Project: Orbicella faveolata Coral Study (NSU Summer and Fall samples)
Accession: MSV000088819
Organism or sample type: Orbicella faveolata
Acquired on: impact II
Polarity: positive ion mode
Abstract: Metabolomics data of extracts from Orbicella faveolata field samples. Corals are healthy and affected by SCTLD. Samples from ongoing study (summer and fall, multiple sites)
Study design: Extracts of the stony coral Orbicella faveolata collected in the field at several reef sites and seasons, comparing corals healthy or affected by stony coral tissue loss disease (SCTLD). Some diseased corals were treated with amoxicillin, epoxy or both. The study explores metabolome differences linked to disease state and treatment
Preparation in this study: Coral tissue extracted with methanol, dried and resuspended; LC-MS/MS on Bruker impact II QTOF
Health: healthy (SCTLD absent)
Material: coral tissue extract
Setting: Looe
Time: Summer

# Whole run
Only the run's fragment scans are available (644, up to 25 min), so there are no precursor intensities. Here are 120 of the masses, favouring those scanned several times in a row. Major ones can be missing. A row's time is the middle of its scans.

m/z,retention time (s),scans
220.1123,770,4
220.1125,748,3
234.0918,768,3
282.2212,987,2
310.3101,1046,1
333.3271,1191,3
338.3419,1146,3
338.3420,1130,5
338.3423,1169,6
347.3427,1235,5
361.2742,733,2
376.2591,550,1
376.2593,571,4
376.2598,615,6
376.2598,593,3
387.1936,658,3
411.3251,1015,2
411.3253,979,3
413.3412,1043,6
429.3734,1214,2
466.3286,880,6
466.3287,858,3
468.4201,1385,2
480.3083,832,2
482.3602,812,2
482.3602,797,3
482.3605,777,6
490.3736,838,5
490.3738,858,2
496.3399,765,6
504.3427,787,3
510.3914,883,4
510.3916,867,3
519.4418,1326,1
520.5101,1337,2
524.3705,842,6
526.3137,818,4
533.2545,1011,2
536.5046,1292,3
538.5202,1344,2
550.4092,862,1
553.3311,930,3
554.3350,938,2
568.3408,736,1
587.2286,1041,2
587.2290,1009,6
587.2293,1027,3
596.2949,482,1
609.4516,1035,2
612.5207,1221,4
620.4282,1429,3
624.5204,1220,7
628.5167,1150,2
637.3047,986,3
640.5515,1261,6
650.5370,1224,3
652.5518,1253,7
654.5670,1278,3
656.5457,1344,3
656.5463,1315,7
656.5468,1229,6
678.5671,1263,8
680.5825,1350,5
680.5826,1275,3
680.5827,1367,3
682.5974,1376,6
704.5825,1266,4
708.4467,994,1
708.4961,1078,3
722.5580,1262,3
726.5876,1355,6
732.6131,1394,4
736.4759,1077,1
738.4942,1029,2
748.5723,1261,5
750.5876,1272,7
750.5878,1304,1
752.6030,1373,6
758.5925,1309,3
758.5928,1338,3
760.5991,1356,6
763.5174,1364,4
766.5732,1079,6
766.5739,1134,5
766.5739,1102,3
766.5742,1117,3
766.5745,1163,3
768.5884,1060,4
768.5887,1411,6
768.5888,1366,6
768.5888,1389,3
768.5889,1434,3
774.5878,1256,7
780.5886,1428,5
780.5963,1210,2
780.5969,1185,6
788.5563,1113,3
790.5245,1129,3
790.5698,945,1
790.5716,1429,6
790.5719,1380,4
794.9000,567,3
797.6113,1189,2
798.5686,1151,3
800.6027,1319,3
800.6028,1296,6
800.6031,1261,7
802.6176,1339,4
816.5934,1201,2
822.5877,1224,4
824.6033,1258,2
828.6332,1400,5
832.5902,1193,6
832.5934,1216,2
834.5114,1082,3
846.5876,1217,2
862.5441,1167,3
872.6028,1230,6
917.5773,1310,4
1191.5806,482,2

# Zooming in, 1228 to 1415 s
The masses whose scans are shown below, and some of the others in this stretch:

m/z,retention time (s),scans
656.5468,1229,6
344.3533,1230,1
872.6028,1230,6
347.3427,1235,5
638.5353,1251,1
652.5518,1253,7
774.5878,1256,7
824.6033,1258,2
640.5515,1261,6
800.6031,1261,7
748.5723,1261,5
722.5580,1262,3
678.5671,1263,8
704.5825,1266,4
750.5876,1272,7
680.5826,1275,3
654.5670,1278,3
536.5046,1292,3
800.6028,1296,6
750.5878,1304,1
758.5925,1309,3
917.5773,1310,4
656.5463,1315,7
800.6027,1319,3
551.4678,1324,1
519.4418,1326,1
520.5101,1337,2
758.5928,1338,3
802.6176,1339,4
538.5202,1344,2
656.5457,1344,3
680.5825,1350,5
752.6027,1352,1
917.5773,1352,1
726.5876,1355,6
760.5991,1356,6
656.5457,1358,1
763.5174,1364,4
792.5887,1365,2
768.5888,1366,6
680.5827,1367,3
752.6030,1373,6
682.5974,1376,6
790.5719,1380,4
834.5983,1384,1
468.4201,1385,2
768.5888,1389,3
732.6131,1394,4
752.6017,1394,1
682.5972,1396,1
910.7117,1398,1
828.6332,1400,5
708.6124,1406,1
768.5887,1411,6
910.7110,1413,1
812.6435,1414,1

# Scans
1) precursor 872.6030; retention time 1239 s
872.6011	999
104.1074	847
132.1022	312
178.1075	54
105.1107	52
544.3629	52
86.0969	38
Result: Tentative composition C54H82NO8+.

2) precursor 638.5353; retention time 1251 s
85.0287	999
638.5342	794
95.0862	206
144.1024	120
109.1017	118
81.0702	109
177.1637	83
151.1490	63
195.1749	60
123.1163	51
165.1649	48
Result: Tentative composition C38H72NO6+. (p = 0.57).
Chance of each structure for C38H72NO6 [M]+: 0.10 CCCCCCCCC=CCCCCCCCC(=O)OCCCCCCCCCCCCC(=O)OC(CC(=O)O)C[N+](C)(C)C (in silico); 0.90 none of these

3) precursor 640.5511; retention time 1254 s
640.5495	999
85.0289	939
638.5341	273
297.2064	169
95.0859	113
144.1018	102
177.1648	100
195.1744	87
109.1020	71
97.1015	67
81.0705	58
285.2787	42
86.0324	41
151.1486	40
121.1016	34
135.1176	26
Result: Small ions: 109.1020 C8H13+, 97.1015 C7H13+, 95.0859 C7H11+, 85.0289 C4H5O2+, 81.0705 C6H9+. Ranked ion formulas (unconfirmed): C38H74NO6+, score 0.87.

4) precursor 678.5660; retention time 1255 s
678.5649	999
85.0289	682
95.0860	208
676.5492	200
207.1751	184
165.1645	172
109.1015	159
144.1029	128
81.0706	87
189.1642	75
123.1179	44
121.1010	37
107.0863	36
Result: Tentative composition C41H76NO6+. This ion alone may not settle the call. (p = 0.55)

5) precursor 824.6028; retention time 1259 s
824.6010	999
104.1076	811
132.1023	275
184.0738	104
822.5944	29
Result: Tentative composition C50H82NO8+.

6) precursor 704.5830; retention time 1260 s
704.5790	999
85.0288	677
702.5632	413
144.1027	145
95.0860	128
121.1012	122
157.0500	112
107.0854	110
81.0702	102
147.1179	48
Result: Small ions: 144.1027 C7H14NO2+, 121.1012 C9H13+, 107.0854 C8H11+, 95.0860 C7H11+, 85.0288 C4H5O2+.

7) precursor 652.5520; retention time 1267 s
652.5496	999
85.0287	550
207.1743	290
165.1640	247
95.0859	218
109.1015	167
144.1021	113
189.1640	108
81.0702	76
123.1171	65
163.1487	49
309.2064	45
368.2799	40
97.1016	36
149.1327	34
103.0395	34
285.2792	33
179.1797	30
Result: Ion C39H74NO6+, likely [M]+ of C39H74NO6; structure open. A better scan would help confirm this. (p = 0.75)

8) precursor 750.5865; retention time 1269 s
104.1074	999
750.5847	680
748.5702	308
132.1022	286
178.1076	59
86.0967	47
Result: Ion C44H80NO8+, likely [M+H]+ of C44H79NO8; structure open. (p = 0.84)

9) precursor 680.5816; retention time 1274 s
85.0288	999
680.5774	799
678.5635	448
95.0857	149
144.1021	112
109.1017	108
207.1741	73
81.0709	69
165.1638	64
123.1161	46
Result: Small ions: 165.1638 C12H21+, 109.1017 C8H13+, 95.0857 C7H11+, 85.0288 C4H5O2+, 81.0709 C6H9+. Ranked ion formulas (unconfirmed): C41H78NO6+, score 0.83.

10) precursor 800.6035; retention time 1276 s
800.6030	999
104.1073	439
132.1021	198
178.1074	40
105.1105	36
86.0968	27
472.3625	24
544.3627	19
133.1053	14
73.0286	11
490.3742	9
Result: Tentative composition C48H82NO8+.

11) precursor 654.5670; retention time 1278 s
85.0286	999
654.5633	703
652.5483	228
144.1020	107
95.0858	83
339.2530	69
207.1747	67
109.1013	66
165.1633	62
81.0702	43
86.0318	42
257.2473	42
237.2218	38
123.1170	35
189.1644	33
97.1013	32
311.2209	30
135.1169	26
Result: Small ions: 109.1013 C8H13+, 95.0858 C7H11+, 85.0286 C4H5O2+. Ranked ion formulas (unconfirmed): C39H76NO6+, score 0.75.

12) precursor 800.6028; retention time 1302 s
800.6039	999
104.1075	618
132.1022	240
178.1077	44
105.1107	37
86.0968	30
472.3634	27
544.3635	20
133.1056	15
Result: Tentative composition C48H82NO8+.

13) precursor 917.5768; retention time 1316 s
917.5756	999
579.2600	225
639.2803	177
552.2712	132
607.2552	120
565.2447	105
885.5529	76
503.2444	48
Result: Losses from the precursor: CH4O to 885.5529. Ion C56H77N4O7+, likely [M+H]+ of C56H76N4O7; structure open. (p = 0.74). Likely class: Tetrapyrroles and derivatives. A better scan would help confirm this.
Chance of each structure for C56H76N4O7 [M+H]+: 0.29 C=Cc1c(C)c2cc3nc(c4c5nc(cc6[nH]c(cc1[nH]2)c(C)c6CC)C(C)=C5C(=O)OC4(OC)C(=O)OC)C(CCC(=O)OCC=C(C)CCCC(C)CCCC(C)CCCC(C)C)C3C; 0.20 C=Cc1c2[nH]c(c1C)C=C1N=C(C(=C(O)C(=O)OC)C3=NC(=CC4=NC(=C2)C(C)=C4CC)C(C)=C3C(=O)OC)C(CCC(=O)OCC=C(C)CCCC(C)CCCC(C)CCCC(C)C)C1C; 0.51 none of these

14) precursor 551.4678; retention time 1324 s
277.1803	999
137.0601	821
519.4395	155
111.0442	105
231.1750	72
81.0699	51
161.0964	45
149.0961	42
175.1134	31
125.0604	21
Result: Small ions: 81.0699 C6H9+. Ranked ion formulas (unconfirmed): C34H63O5+, score 0.84.

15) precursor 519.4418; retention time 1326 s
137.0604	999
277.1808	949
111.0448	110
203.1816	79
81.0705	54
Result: Small ions: 111.0448 C6H7O2+, 81.0705 C6H9+. Ranked ion formulas (unconfirmed): C33H59O4+, score 0.77. If right, neutral C33H58O4, [M+H]+.

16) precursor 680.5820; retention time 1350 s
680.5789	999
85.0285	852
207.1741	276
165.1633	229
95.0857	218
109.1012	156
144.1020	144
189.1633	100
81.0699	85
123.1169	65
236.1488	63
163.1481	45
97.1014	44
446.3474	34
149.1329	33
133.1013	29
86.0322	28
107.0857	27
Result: Small ions: 123.1169 C9H15+, 109.1012 C8H13+, 95.0857 C7H11+, 85.0285 C4H5O2+, 81.0699 C6H9+. Ranked ion formulas (unconfirmed): C41H78NO6+, score 0.77.

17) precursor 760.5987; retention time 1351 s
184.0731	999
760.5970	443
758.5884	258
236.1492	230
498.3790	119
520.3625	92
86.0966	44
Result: Tentative composition C41H83N3O7P+. A better scan would help confirm this. (p = 0.74)

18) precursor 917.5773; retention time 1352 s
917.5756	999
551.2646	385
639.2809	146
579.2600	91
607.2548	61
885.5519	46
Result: Losses from the precursor: CH4O to 885.5519. [M+H]+ of C56H76N4O7; a weak lead is C=Cc1c(C)c2cc3nc(c4c5nc(cc6[nH]c(cc1[nH]2)c(C)c6CC)C(C)=C5C(=O)OC4(OC)C(=O)OC)C(CCC(=O)OCC=C(C)CCCC(C)CCCC(C)CCCC(C)C)C3C or something close to it. A better scan would help confirm this. (p = 0.60)

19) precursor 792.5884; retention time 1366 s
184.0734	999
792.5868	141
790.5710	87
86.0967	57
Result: Tentative composition C46H83NO7P+. (p = 0.67) Likely class: Glycerophospholipids.

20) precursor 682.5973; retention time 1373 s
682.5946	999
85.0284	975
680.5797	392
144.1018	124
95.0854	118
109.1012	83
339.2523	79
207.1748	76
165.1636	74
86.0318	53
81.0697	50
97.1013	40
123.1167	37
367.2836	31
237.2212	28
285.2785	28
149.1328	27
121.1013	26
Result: Small ions: 165.1636 C12H21+, 109.1012 C8H13+, 95.0854 C7H11+, 85.0284 C4H5O2+, 81.0697 C6H9+. Ranked ion formulas (unconfirmed): C41H80NO6+, score 0.83.

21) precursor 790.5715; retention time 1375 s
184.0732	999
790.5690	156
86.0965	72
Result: Tentative composition C46H81NO7P+. A better scan would help confirm this. (p = 0.73)

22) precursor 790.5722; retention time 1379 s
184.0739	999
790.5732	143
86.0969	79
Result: Tentative composition C46H81NO7P+. A better scan would help confirm this. (p = 0.82)

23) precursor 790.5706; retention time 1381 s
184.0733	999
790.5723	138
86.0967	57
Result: Tentative composition C46H81NO7P+. A better scan would help confirm this. (p = 0.82)

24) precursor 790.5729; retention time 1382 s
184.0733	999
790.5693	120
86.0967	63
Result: Tentative composition C46H81NO7P+. (p = 0.90) Likely class: Glycerophospholipids. A better scan would help confirm this.

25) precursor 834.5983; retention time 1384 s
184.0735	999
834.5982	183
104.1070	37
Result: Ion C48H85NO8P+, likely [M+H]+ of C48H84NO8P; structure open. (p = 0.95)

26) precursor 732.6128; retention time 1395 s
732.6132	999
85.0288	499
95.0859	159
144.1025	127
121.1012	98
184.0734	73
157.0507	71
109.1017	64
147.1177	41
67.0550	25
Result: Small ions: 147.1177 C11H15+, 121.1012 C9H13+, 109.1017 C8H13+, 95.0859 C7H11+, 85.0288 C4H5O2+. Ranked ion formulas (unconfirmed): C45H82NO6+, score 0.73.

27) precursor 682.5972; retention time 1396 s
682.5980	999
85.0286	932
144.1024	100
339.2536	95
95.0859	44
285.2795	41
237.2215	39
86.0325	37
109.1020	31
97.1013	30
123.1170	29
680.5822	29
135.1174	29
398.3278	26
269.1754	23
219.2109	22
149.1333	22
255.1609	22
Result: Small ions: 85.0286 C4H5O2+. Ranked ion formulas (unconfirmed): C41H80NO6+, score 0.80.

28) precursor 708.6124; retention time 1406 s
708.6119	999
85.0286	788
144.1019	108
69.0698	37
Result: Tentative composition C43H82NO6+. (p = 0.73) Likely class: Fatty Acyls.

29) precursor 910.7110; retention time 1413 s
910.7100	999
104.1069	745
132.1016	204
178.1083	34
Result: Tentative composition C56H96NO8+.

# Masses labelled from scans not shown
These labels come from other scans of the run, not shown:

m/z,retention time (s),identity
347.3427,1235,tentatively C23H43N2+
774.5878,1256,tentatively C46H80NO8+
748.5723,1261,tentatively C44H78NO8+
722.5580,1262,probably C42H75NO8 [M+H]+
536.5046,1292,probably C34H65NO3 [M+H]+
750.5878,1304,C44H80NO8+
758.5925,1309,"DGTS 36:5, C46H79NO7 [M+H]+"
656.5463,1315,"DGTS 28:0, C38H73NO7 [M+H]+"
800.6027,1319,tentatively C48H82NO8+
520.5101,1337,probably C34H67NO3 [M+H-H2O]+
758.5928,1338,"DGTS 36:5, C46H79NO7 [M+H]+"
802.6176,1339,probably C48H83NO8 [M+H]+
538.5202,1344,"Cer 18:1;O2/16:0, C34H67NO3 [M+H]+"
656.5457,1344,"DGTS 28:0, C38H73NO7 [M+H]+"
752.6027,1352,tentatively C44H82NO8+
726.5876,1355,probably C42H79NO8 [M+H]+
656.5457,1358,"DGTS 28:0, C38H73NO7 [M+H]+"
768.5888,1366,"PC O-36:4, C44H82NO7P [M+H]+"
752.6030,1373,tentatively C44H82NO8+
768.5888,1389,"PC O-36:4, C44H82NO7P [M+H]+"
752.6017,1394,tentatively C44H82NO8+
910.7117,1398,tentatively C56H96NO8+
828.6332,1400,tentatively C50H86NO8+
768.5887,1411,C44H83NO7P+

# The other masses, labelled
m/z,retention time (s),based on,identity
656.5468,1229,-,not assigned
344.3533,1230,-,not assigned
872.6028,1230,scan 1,tentatively C54H82NO8+
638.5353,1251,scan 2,tentatively C38H72NO6+
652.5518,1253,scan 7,probably C39H74NO6 [M]+
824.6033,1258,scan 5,tentatively C50H82NO8+
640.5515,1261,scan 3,not assigned
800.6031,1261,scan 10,tentatively C48H82NO8+
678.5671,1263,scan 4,tentatively C41H76NO6+
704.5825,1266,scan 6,not assigned
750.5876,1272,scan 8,probably C44H79NO8 [M+H]+
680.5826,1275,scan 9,not assigned
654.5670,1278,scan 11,not assigned
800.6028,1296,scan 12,tentatively C48H82NO8+
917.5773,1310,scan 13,probably C56H76N4O7 [M+H]+
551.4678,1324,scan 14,not assigned
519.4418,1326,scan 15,not assigned
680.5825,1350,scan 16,not assigned
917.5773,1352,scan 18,"tentatively C=Cc1c(C)c2cc3nc(c4c5nc(cc6[nH]c(cc1[nH]2)c(C)c6CC)C(C)=C5C(=O)OC4(OC)C(=O)OC)C(CCC(=O)OCC=C(C)CCCC(C)CCCC(C)CCCC(C)C)C3C or an isomer, C56H76N4O7 [M+H]+"
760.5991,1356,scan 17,tentatively C41H83N3O7P+
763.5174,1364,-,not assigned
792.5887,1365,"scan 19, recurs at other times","tentatively C46H83NO7P+ (perhaps background, or a peak's tail)"
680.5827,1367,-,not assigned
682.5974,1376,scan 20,not assigned
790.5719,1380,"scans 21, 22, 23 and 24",tentatively C46H81NO7P+
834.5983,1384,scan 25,probably C48H84NO8P [M+H]+
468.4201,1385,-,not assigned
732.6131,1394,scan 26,not assigned
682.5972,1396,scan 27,not assigned
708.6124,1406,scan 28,tentatively C43H82NO6+
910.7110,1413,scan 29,tentatively C56H96NO8+
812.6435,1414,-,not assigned